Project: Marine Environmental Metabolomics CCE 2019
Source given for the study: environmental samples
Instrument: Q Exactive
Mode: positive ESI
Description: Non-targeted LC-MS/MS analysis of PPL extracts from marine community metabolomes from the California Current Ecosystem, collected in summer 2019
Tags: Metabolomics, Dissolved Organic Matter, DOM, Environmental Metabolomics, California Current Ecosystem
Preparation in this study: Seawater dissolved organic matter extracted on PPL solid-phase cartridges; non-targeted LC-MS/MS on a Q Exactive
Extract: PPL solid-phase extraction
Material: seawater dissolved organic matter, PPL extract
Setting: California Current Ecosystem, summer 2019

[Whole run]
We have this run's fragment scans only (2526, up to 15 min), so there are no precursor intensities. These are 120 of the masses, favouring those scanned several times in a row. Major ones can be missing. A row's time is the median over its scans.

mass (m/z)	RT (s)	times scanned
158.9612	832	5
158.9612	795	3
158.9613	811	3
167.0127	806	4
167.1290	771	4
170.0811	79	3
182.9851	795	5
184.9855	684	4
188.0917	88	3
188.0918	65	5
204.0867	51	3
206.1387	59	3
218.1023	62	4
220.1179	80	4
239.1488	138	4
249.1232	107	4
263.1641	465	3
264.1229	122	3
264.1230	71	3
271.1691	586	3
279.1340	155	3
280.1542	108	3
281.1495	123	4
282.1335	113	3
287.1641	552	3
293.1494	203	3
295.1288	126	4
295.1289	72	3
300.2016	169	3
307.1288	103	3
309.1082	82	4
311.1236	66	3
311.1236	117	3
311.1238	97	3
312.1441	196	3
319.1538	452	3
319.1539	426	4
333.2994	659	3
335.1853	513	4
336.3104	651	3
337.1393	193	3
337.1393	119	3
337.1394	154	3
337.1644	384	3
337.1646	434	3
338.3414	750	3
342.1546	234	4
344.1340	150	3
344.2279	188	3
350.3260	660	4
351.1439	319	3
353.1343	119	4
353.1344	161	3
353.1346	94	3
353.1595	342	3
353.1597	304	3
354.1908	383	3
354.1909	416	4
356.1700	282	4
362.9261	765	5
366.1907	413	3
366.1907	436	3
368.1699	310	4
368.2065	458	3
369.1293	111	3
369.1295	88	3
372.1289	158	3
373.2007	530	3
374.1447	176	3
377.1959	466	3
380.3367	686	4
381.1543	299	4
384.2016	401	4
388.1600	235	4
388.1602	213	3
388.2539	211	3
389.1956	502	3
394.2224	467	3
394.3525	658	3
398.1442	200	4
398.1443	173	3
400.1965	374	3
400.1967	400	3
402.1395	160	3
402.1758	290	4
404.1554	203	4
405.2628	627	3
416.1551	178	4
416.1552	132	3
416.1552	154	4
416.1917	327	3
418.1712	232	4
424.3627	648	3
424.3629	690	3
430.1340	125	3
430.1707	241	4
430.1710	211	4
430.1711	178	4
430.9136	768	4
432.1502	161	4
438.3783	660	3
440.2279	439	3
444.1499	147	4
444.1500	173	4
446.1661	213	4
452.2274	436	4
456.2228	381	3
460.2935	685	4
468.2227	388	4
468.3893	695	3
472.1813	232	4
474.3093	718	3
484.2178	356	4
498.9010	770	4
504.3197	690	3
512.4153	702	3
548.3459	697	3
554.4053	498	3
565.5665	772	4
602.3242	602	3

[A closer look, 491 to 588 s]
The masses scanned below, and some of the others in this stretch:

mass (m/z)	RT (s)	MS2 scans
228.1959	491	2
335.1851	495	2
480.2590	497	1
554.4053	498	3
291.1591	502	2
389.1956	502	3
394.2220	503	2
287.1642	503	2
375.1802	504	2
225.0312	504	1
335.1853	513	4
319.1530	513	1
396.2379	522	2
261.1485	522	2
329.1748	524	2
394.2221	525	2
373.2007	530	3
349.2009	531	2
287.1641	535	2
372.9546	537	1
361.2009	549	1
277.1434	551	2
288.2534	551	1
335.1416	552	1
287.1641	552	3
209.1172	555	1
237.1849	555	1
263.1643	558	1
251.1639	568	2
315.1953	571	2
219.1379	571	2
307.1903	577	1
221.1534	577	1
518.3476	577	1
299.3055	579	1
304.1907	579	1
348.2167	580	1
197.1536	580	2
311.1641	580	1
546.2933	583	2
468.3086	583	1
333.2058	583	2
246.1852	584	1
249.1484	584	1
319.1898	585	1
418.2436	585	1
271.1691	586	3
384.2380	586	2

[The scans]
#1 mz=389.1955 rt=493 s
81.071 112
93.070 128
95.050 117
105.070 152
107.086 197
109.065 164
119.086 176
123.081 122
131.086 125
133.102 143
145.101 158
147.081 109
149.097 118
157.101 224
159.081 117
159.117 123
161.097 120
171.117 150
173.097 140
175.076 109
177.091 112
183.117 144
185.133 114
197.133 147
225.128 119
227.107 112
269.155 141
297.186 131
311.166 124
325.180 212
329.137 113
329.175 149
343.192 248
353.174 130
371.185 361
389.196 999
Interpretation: Composition C22H29O6+; not identified further.
Assigned peaks: 389.196: precursor; 371.185: C22H27O5+ (H2O lost); 343.192: C21H27O4+ (CH2O2 lost); 329.175: C20H25O4+ (C2H4O2 lost); 325.180: C21H25O3+ (CH2O2 + H2O lost); 311.166: C20H23O3+ (C2H6O3 lost); 297.186: C20H25O2+ (C2H4O4 lost); 269.155: C18H21O2+ (C4H8O4 lost); 227.107: C15H15O2+ (C7H14O4 lost); 225.128: C16H17O+ (C6H12O5 lost); 197.133: C15H17+ (C7H12O6 lost); 185.133: C14H17+; 183.117: C14H15+; 177.091: C11H13O2+; 175.076: C11H11O2+; 173.097: C12H13O+; 171.117: C13H15+; 161.097: C11H13O+; 159.117: C12H15+; 159.081: C11H11O+; 157.101: C12H13+; 149.097: C10H13O+; 147.081: C10H11O+; 133.102: C10H13+; 131.086: C10H11+; 123.081: C8H11O+; 119.086: C9H11+; 109.065: C7H9O+; 107.086: C8H11+; 105.070: C8H9+; 95.050: C6H7O+; 93.070: C7H9+; 81.071: C6H9+

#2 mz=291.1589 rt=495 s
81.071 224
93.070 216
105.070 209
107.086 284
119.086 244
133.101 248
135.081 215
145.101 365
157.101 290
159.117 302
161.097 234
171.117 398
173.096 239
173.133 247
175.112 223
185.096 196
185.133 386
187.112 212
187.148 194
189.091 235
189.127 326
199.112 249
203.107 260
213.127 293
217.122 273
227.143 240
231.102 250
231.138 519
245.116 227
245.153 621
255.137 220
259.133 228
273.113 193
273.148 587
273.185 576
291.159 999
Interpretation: Composition C17H23O4+; not identified further.
Assigned peaks: 291.159: precursor; 273.148: C17H21O3+ (H2O lost); 259.133: C16H19O3+ (CH4O lost); 245.153: C16H21O2+ (CH2O2 lost); 231.138: C15H19O2+ (C2H4O2 lost); 231.102: C14H15O3+ (C3H8O lost); 227.143: C16H19O+ (CH2O2 + H2O lost); 203.107: C13H15O2+ (C4H8O2 lost); 199.112: C14H15O+ (C3H8O3 lost); 189.091: C12H13O2+ (C5H10O2 lost); 187.148: C14H19+ (C3H4O4 lost); 187.112: C13H15O+ (C4H8O3 lost); 185.133: C14H17+ (C3H6O4 lost); 185.096: C13H13O+ (C4H10O3 lost); 175.112: C12H15O+ (C5H8O3 lost); 173.133: C13H17+ (C4H6O4 lost); 173.096: C12H13O+ (C5H10O3 lost); 171.117: C13H15+ (C4H8O4 lost); 161.097: C11H13O+ (C6H10O3 lost); 159.117: C12H15+ (C5H8O4 lost); 157.101: C12H13+ (C5H10O4 lost); 135.081: C9H11O+ (C8H12O3 lost); 133.101: C10H13+ (C7H10O4 lost); 119.086: C9H11+ (C8H12O4 lost); 107.086: C8H11+ (C9H12O4 lost); 105.070: C8H9+ (C9H14O4 lost); 93.070: C7H9+ (C10H14O4 lost); 81.071: C6H9+

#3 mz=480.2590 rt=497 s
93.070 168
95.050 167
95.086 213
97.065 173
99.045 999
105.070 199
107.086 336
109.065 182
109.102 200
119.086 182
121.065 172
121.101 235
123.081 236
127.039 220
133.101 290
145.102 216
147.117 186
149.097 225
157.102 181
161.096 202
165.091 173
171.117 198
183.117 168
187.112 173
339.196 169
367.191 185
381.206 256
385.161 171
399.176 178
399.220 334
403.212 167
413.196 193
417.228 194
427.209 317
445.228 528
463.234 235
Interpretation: Ion C25H38NO8+, likely [M+NH4]+ of C25H34O8; structure open.
Assigned peaks: 463.234: C25H35O8+ (NH3 lost); 417.228: C24H33O6+ (CH5NO2 lost); 413.196: C24H29O6+; 403.212: C23H31O6+ (C2H7NO2 lost); 381.206: C24H29O4+; 367.191: C23H27O4+; 339.196: C22H27O3+; 187.112: C13H15O+; 183.117: C14H15+; 171.117: C13H15+; 165.091: C10H13O2+; 161.096: C11H13O+; 157.102: C12H13+; 149.097: C10H13O+; 147.117: C11H15+; 133.101: C10H13+; 127.039: C6H7O3+; 123.081: C8H11O+; 121.101: C9H13+; 121.065: C8H9O+; 119.086: C9H11+; 109.102: C8H13+; 109.065: C7H9O+; 107.086: C8H11+; 105.070: C8H9+; 99.045: C5H7O2+; 97.065: C6H9O+; 95.086: C7H11+; 95.050: C6H7O+; 93.070: C7H9+

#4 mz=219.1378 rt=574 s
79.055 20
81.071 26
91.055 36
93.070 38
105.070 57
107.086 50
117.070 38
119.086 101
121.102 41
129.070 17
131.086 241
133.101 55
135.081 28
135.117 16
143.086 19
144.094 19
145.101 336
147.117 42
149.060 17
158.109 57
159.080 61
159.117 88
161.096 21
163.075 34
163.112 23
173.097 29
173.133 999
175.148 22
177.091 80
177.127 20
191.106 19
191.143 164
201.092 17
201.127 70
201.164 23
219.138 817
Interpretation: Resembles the [M+H-H2O]+ spectrum of parthenolide (C=C1C(=O)OC2C1CCC(C)=CCCC1(C)OC21, m/z 231.1380); the precursor differs by -C. 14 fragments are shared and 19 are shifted. That gives C14H19O2+. The link is tentative.
Assigned peaks: 219.138: precursor; 201.127: C14H17O+ (H2O lost); 191.143: C13H19O+ (CO lost); 191.106: C12H15O2+ (C2H4 lost); 177.127: C12H17O+ (C2H2O lost); 177.091: C11H13O2+ (C3H6 lost); 175.148: C13H19+ (CO2 lost); 173.133: C13H17+ (CH2O2 lost); 173.097: C12H13O+ (C2H6O lost); 163.112: C11H15O+ (C3H4O lost); 163.075: C10H11O2+ (C4H8 lost); 161.096: C11H13O+ (C3H6O lost); 159.117: C12H15+ (C2H4O2 lost); 159.080: C11H11O+ (C3H8O lost); 149.060: C9H9O2+ (C5H10 lost); 147.117: C11H15+ (C3H4O2 lost); 143.086: C11H11+ (C3H8O2 lost); 135.081: C9H11O+ (C5H8O lost); 133.101: C10H13+ (C4H6O2 lost); 131.086: C10H11+ (C4H8O2 lost); 129.070: C10H9+ (C4H10O2 lost); 121.102: C9H13+ (C5H6O2 lost); 119.086: C9H11+ (C5H8O2 lost); 117.070: C9H9+ (C5H10O2 lost); 107.086: C8H11+ (C6H8O2 lost); 105.070: C8H9+ (C6H10O2 lost); 93.070: C7H9+ (C7H10O2 lost); 91.055: C7H7+ (C7H12O2 lost); 81.071: C6H9+ (C8H10O2 lost); 79.055: C6H7+ (C8H12O2 lost)

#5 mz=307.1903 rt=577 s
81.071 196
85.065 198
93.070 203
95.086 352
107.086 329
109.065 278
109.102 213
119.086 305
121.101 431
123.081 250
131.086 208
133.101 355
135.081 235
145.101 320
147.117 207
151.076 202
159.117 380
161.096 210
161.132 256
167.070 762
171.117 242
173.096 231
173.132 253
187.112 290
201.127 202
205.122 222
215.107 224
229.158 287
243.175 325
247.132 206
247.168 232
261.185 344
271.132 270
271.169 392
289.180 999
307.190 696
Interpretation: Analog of parthenolide (C=C1C(=O)OC2C1CCC(C)=CCCC1(C)OC21); mass difference +58.0419, +C3H6O. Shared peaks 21, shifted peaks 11. So [M+H]+ of C18H26O4. The scaffold is a hypothesis.
Assigned peaks: 307.190: precursor; 289.180: C18H25O3+ (H2O lost); 271.169: C18H23O2+ (2 H2O lost); 261.185: C17H25O2+ (CH2O2 lost); 243.175: C17H23O+ (CH2O2 + H2O lost); 205.122: C13H17O2+ (C5H10O2 lost); 187.112: C13H15O+ (C5H12O3 lost); 173.096: C12H13O+ (C6H14O3 lost); 171.117: C13H15+ (C5H12O4 lost); 161.132: C12H17+ (C6H10O4 lost); 161.096: C11H13O+ (C7H14O3 lost); 159.117: C12H15+ (C6H12O4 lost); 151.076: C9H11O2+ (C9H16O2 lost); 147.117: C11H15+ (C7H12O4 lost); 133.101: C10H13+ (C8H14O4 lost); 131.086: C10H11+ (C8H16O4 lost); 123.081: C8H11O+ (C10H16O3 lost); 121.101: C9H13+ (C9H14O4 lost); 119.086: C9H11+ (C9H16O4 lost); 109.102: C8H13+ (C10H14O4 lost); 109.065: C7H9O+ (C11H18O3 lost); 107.086: C8H11+; 95.086: C7H11+; 93.070: C7H9+; 81.071: C6H9+

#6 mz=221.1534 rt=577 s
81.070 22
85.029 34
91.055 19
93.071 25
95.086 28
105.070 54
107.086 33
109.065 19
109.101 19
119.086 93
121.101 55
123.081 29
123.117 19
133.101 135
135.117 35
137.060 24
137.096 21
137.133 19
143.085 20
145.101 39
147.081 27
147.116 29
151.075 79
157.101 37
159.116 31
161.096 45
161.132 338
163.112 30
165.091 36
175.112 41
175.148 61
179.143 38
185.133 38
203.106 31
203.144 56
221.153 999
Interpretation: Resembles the [M+H-H2O]+ spectrum of Walleminone (C=C1CC(O)C(O)C(C)C(=O)CC2C1CC2(C)C, m/z 235.1693); the precursor differs by -CH2. 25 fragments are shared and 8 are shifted. That gives C14H21O2+. The link is tentative.
Assigned peaks: 221.153: precursor; 203.144: C14H19O+ (H2O lost); 185.133: C14H17+ (2 H2O lost); 175.148: C13H19+ (CH2O2 lost); 175.112: C12H15O+ (C2H6O lost); 165.091: C10H13O2+ (C4H8 lost); 163.112: C11H15O+ (C3H6O lost); 161.132: C12H17+ (C2H4O2 lost); 161.096: C11H13O+ (C3H8O lost); 159.116: C12H15+ (C2H6O2 lost); 157.101: C12H13+; 151.075: C9H11O2+ (C5H10 lost); 147.116: C11H15+ (C3H6O2 lost); 147.081: C10H11O+ (C4H10O lost); 143.085: C11H11+; 135.117: C10H15+ (C4H6O2 lost); 133.101: C10H13+ (C4H8O2 lost); 123.117: C9H15+ (C5H6O2 lost); 123.081: C8H11O+ (C6H10O lost); 121.101: C9H13+ (C5H8O2 lost); 119.086: C9H11+ (C5H10O2 lost); 109.101: C8H13+ (C6H8O2 lost); 109.065: C7H9O+ (C7H12O lost); 107.086: C8H11+ (C6H10O2 lost); 105.070: C8H9+ (C6H12O2 lost); 95.086: C7H11+ (C7H10O2 lost); 93.071: C7H9+ (C7H12O2 lost); 91.055: C7H7+ (C7H14O2 lost); 81.070: C6H9+ (C8H12O2 lost)

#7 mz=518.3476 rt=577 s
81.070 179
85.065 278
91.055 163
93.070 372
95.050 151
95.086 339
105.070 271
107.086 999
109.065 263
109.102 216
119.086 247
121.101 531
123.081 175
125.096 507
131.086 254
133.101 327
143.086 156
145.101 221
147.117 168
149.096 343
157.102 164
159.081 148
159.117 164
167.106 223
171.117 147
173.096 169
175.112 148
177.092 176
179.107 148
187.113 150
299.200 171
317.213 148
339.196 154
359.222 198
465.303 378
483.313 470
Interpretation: Composition C30H48NO6+; not identified further.
Assigned peaks: 483.313: C30H43O5+ (H2O + NH3 lost); 465.303: C30H41O4+ (2 H2O + NH3 lost); 359.222: C22H31O4+ (C8H17NO2 lost); 317.213: C20H29O3+; 299.200: C20H27O2+; 187.113: C13H15O+; 179.107: C11H15O2+; 177.092: C11H13O2+; 175.112: C12H15O+; 173.096: C12H13O+; 171.117: C13H15+; 159.117: C12H15+; 159.081: C11H11O+; 157.102: C12H13+; 149.096: C10H13O+; 147.117: C11H15+; 143.086: C11H11+; 133.101: C10H13+; 131.086: C10H11+; 125.096: C8H13O+; 123.081: C8H11O+; 121.101: C9H13+; 119.086: C9H11+; 109.102: C8H13+; 109.065: C7H9O+; 107.086: C8H11+; 105.070: C8H9+; 95.086: C7H11+; 95.050: C6H7O+; 93.070: C7H9+; 91.055: C7H7+; 85.065: C5H9O+; 81.070: C6H9+

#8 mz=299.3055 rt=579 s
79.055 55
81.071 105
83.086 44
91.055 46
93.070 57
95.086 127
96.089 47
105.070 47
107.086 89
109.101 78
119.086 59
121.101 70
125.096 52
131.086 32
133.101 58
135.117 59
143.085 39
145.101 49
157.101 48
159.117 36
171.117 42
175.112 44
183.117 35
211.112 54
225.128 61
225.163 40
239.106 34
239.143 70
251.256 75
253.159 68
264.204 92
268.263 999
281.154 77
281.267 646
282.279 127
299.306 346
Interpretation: Ion C18H39N2O+, likely [M+H]+ of C18H38N2O; structure open.
Assigned peaks: 299.306: precursor; 282.279: C18H36NO+ (NH3 lost); 268.263: C17H34NO+ (CH5N lost); 135.117: C10H15+; 133.101: C10H13+; 125.096: C8H13O+; 121.101: C9H13+; 119.086: C9H11+; 109.101: C8H13+; 107.086: C8H11+; 105.070: C8H9+; 95.086: C7H11+; 93.070: C7H9+; 91.055: C7H7+; 83.086: C6H11+; 81.071: C6H9+; 79.055: C6H7+

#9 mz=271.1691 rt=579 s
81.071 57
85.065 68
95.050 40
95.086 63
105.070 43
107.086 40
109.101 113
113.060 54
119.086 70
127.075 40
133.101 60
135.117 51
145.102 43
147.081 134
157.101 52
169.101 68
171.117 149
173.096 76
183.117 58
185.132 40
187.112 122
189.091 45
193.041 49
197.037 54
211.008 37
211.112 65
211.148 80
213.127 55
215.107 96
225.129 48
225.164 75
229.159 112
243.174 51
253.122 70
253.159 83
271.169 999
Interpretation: Composition C18H23O2+; not identified further.
Assigned peaks: 271.169: precursor; 253.159: C18H21O+ (H2O lost); 243.174: C17H23O+ (CO lost); 229.159: C16H21O+ (C2H2O lost); 225.164: C17H21+ (CH2O2 lost); 215.107: C14H15O2+ (C4H8 lost); 213.127: C15H17O+ (C3H6O lost); 211.148: C16H19+ (C2H4O2 lost); 211.112: C15H15O+ (C3H8O lost); 189.091: C12H13O2+ (C6H10 lost); 187.112: C13H15O+ (C5H8O lost); 185.132: C14H17+ (C4H6O2 lost); 183.117: C14H15+ (C4H8O2 lost); 173.096: C12H13O+ (C6H10O lost); 171.117: C13H15+ (C5H8O2 lost); 169.101: C13H13+ (C5H10O2 lost); 157.101: C12H13+ (C6H10O2 lost); 147.081: C10H11O+ (C8H12O lost); 135.117: C10H15+ (C8H8O2 lost); 133.101: C10H13+ (C8H10O2 lost); 127.075: C7H11O2+ (C11H12 lost); 119.086: C9H11+ (C9H12O2 lost); 113.060: C6H9O2+ (C12H14 lost); 109.101: C8H13+ (C10H10O2 lost); 107.086: C8H11+ (C10H12O2 lost); 105.070: C8H9+ (C10H14O2 lost); 95.086: C7H11+ (C11H12O2 lost); 95.050: C6H7O+ (C12H16O lost); 85.065: C5H9O+ (C13H14O lost); 81.071: C6H9+ (C12H14O2 lost)

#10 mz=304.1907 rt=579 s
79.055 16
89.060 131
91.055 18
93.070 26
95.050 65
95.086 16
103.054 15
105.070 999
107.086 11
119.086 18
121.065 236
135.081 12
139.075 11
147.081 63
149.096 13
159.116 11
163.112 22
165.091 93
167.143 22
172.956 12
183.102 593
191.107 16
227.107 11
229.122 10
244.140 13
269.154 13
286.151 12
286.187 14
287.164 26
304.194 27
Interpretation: Composition C18H26NO3+; not identified further.
Assigned peaks: 304.194: precursor; 183.102: C10H15O3+ (C8H11N lost); 165.091: C10H13O2+ (C8H13NO lost); 147.081: C10H11O+ (C8H15NO2 lost); 121.065: C8H9O+ (C10H17NO2 lost); 105.070: C8H9+ (C10H17NO3 lost); 95.050: C6H7O+

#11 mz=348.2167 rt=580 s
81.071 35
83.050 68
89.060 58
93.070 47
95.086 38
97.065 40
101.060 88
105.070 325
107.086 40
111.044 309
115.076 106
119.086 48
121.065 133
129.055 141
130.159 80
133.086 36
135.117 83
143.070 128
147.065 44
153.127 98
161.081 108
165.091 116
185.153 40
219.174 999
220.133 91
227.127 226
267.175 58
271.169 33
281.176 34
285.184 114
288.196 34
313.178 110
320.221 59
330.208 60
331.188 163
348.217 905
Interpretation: Composition C20H30NO4+; not identified further.
Assigned peaks: 348.217: precursor; 330.208: C20H28NO3+ (H2O lost); 267.175: C19H23O+; 220.133: C13H18NO2+ (C7H12O2 lost); 219.174: C15H23O+ (C5H7NO3 lost); 185.153: C11H21O2+ (C9H9NO2 lost); 165.091: C10H13O2+ (C10H17NO2 lost); 161.081: C7H13O4+ (C13H17N lost); 153.127: C10H17O+ (C10H13NO3 lost); 147.065: C6H11O4+; 143.070: C7H11O3+; 135.117: C10H15+; 129.055: C6H9O3+; 121.065: C8H9O+; 119.086: C9H11+; 115.076: C6H11O2+; 111.044: C6H7O2+; 105.070: C8H9+; 101.060: C5H9O2+; 97.065: C6H9O+; 93.070: C7H9+; 83.050: C5H7O+

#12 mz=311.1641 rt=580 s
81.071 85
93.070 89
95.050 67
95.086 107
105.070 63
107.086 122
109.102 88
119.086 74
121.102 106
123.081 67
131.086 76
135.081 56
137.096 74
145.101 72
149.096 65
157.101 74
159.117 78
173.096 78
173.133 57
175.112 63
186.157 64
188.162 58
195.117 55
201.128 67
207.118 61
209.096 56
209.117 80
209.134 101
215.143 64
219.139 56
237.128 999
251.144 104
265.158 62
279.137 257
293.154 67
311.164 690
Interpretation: Composition C20H23O3+; not identified further.
Assigned peaks: 311.164: precursor; 293.154: C20H21O2+ (H2O lost); 251.144: C18H19O+ (C2H4O2 lost); 237.128: C17H17O+ (C3H6O2 lost); 219.139: C14H19O2+ (C6H4O lost); 215.143: C15H19O+ (C5H4O2 lost); 209.134: C16H17+ (C4H6O3 lost); 209.117: C12H17O3+ (C8H6 lost); 209.096: C15H13O+ (C5H10O2 lost); 207.118: C16H15+ (C4H8O3 lost); 201.128: C14H17O+ (C6H6O2 lost); 195.117: C15H15+ (C5H8O3 lost); 175.112: C12H15O+ (C8H8O2 lost); 173.133: C13H17+ (C7H6O3 lost); 173.096: C12H13O+ (C8H10O2 lost); 159.117: C12H15+ (C8H8O3 lost); 157.101: C12H13+ (C8H10O3 lost); 149.096: C10H13O+ (C10H10O2 lost); 137.096: C9H13O+ (C11H10O2 lost); 135.081: C9H11O+ (C11H12O2 lost); 131.086: C10H11+ (C10H12O3 lost); 123.081: C8H11O+ (C12H12O2 lost); 121.102: C9H13+ (C11H10O3 lost); 119.086: C9H11+ (C11H12O3 lost); 109.102: C8H13+; 107.086: C8H11+; 105.070: C8H9+; 95.086: C7H11+; 95.050: C6H7O+; 93.070: C7H9+; 81.071: C6H9+

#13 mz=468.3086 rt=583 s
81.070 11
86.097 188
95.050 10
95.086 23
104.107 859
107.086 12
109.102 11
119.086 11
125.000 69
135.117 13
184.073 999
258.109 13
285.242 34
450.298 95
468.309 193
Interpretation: LPC 14:0, C22H46NO7P, [M+H]+; lysophosphatidylcholine by its class-specific fragments.
Assigned peaks: 468.309: precursor; 450.298: C22H45NO6P+ (H2O lost); 184.073: C5H15NO4P+; 125.000: C2H6O4P+; 104.107: C5H14NO+; 86.097: C5H12N+

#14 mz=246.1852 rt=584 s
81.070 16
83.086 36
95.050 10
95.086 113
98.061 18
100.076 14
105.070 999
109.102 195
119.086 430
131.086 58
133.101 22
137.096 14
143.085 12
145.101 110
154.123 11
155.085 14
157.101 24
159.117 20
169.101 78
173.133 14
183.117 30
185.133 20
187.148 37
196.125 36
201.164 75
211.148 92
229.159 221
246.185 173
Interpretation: Composition C16H24NO+; not identified further.
Assigned peaks: 246.185: precursor; 229.159: C16H21O+ (NH3 lost); 211.148: C16H19+ (H2O + NH3 lost); 201.164: C15H21+ (CH3NO lost); 169.101: C13H13+; 131.086: C10H11+ (C6H13NO lost); 119.086: C9H11+ (C7H13NO lost); 109.102: C8H13+ (C8H11NO lost); 105.070: C8H9+ (C8H15NO lost); 95.086: C7H11+ (C9H13NO lost)

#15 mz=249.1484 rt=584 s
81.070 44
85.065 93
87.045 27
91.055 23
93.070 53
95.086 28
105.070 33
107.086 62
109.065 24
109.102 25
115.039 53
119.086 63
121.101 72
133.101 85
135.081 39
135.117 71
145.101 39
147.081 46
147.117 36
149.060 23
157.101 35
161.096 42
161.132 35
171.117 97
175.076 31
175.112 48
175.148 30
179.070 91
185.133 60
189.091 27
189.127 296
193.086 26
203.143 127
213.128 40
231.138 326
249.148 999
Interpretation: Composition C15H21O3+; not identified further.
Assigned peaks: 249.148: precursor; 231.138: C15H19O2+ (H2O lost); 213.128: C15H17O+ (2 H2O lost); 203.143: C14H19O+ (CH2O2 lost); 193.086: C11H13O3+ (C4H8 lost); 189.127: C13H17O+ (C2H4O2 lost); 189.091: C12H13O2+ (C3H8O lost); 185.133: C14H17+ (CH2O2 + H2O lost); 179.070: C10H11O3+ (C5H10 lost); 175.112: C12H15O+ (C3H6O2 lost); 175.076: C11H11O2+ (C4H10O lost); 171.117: C13H15+ (C2H6O3 lost); 161.132: C12H17+ (C3H4O3 lost); 161.096: C11H13O+ (C4H8O2 lost); 157.101: C12H13+ (C3H8O3 lost); 149.060: C9H9O2+ (C6H12O lost); 147.117: C11H15+ (C4H6O3 lost); 147.081: C10H11O+ (C5H10O2 lost); 135.117: C10H15+ (C5H6O3 lost); 135.081: C9H11O+ (C6H10O2 lost); 133.101: C10H13+ (C5H8O3 lost); 121.101: C9H13+ (C6H8O3 lost); 119.086: C9H11+ (C6H10O3 lost); 115.039: C5H7O3+ (C10H14 lost); 109.102: C8H13+ (C7H8O3 lost); 109.065: C7H9O+ (C8H12O2 lost); 107.086: C8H11+ (C7H10O3 lost); 105.070: C8H9+ (C7H12O3 lost); 95.086: C7H11+ (C8H10O3 lost); 93.070: C7H9+ (C8H12O3 lost); 91.055: C7H7+ (C8H14O3 lost); 87.045: C4H7O2+ (C11H14O lost); 85.065: C5H9O+ (C10H12O2 lost); 81.070: C6H9+ (C9H12O3 lost)

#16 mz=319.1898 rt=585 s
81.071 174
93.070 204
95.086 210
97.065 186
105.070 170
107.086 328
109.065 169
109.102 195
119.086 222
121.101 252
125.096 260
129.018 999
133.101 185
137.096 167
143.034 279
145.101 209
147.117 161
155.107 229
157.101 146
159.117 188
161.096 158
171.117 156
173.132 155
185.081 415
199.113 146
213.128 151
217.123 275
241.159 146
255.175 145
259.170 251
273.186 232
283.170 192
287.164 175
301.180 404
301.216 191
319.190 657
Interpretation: Composition C19H27O4+; not identified further.
Assigned peaks: 319.190: precursor; 301.180: C19H25O3+ (H2O lost); 287.164: C18H23O3+ (CH4O lost); 283.170: C19H23O2+ (2 H2O lost); 273.186: C18H25O2+ (CH2O2 lost); 259.170: C17H23O2+ (C2H4O2 lost); 255.175: C18H23O+ (CH2O2 + H2O lost); 241.159: C17H21O+ (C2H6O3 lost); 217.123: C14H17O2+ (C5H10O2 lost); 213.128: C15H17O+ (C4H10O3 lost); 199.113: C14H15O+ (C5H12O3 lost); 185.081: C9H13O4+ (C10H14 lost); 173.132: C13H17+ (C6H10O4 lost); 171.117: C13H15+ (C6H12O4 lost); 161.096: C11H13O+ (C8H14O3 lost); 159.117: C12H15+ (C7H12O4 lost); 157.101: C12H13+ (C7H14O4 lost); 155.107: C9H15O2+ (C10H12O2 lost); 147.117: C11H15+ (C8H12O4 lost); 143.034: C6H7O4+ (C13H20 lost); 137.096: C9H13O+ (C10H14O3 lost); 133.101: C10H13+ (C9H14O4 lost); 129.018: C5H5O4+ (C14H22 lost); 125.096: C8H13O+ (C11H14O3 lost); 121.101: C9H13+ (C10H14O4 lost); 119.086: C9H11+; 109.102: C8H13+; 109.065: C7H9O+; 107.086: C8H11+; 105.070: C8H9+; 97.065: C6H9O+; 95.086: C7H11+; 93.070: C7H9+; 81.071: C6H9+

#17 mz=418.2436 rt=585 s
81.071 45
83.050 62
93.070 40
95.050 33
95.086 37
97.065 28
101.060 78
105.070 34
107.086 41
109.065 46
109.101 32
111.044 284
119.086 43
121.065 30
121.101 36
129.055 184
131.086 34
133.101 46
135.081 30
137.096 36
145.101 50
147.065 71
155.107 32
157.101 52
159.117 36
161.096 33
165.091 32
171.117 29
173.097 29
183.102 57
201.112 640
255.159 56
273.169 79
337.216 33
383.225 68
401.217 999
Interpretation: Composition C20H36NO8+; not identified further.
Assigned peaks: 401.217: C20H33O8+ (NH3 lost); 255.159: C14H23O4+ (C6H13NO4 lost); 201.112: C10H17O4+; 183.102: C10H15O3+; 157.101: C12H13+; 147.065: C6H11O4+; 133.101: C10H13+; 129.055: C6H9O3+; 119.086: C9H11+; 111.044: C6H7O2+; 109.065: C7H9O+; 107.086: C8H11+; 101.060: C5H9O2+; 93.070: C7H9+; 83.050: C5H7O+; 81.071: C6H9+

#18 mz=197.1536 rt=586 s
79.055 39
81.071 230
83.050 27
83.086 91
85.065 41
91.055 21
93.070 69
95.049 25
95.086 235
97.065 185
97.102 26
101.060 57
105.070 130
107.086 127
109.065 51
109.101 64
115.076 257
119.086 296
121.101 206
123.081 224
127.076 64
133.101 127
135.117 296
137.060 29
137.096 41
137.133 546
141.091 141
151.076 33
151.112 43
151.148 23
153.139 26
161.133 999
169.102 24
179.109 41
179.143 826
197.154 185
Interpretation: Composition C12H21O2+; not identified further.
Assigned peaks: 197.154: precursor; 179.143: C12H19O+ (H2O lost); 161.133: C12H17+ (2 H2O lost); 151.112: C10H15O+ (C2H6O lost); 141.091: C8H13O2+ (C4H8 lost); 137.133: C10H17+ (C2H4O2 lost); 137.096: C9H13O+ (C3H8O lost); 135.117: C10H15+ (C2H6O2 lost); 133.101: C10H13+; 127.076: C7H11O2+ (C5H10 lost); 123.081: C8H11O+ (C4H10O lost); 121.101: C9H13+ (C3H8O2 lost); 119.086: C9H11+; 115.076: C6H11O2+ (C6H10 lost); 109.101: C8H13+ (C4H8O2 lost); 109.065: C7H9O+ (C5H12O lost); 107.086: C8H11+ (C4H10O2 lost); 105.070: C8H9+; 101.060: C5H9O2+ (C7H12 lost); 97.065: C6H9O+ (C6H12O lost); 95.086: C7H11+ (C5H10O2 lost); 93.070: C7H9+ (C5H12O2 lost); 85.065: C5H9O+ (C7H12O lost); 83.086: C6H11+ (C6H10O2 lost); 81.071: C6H9+ (C6H12O2 lost)

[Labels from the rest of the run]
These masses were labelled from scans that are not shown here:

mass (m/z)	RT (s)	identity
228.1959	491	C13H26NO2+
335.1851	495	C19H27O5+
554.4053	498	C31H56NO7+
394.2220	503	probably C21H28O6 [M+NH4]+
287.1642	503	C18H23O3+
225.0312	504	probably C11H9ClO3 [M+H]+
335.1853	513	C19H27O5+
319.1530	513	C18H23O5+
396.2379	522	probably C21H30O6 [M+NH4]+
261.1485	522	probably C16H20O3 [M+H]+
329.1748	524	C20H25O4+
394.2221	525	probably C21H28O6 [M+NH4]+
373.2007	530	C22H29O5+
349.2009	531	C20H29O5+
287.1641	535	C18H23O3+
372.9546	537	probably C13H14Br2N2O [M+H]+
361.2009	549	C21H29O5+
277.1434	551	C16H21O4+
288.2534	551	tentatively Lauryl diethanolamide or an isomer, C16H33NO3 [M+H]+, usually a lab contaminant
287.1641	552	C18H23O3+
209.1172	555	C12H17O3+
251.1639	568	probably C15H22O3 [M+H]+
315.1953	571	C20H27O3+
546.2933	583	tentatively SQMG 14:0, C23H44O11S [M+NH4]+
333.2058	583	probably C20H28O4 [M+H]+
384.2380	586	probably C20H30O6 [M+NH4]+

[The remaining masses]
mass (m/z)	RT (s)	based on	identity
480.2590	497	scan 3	probably C25H34O8 [M+NH4]+
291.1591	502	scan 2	C17H23O4+
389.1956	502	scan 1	C22H29O6+
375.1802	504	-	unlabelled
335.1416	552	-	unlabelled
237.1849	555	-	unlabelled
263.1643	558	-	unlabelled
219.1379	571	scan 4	C14H19O2+
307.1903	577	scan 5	probably C18H26O4 [M+H]+
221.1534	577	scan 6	C14H21O2+
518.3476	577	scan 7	C30H48NO6+
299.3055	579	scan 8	probably C18H38N2O [M+H]+
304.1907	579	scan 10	C18H26NO3+
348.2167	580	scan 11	C20H30NO4+
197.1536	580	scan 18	C12H21O2+
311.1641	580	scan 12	C20H23O3+
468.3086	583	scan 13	LPC 14:0, C22H46NO7P [M+H]+
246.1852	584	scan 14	C16H24NO+
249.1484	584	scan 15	C15H21O3+
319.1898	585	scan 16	C19H27O4+
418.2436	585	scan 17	C20H36NO8+
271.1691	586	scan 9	C18H23O2+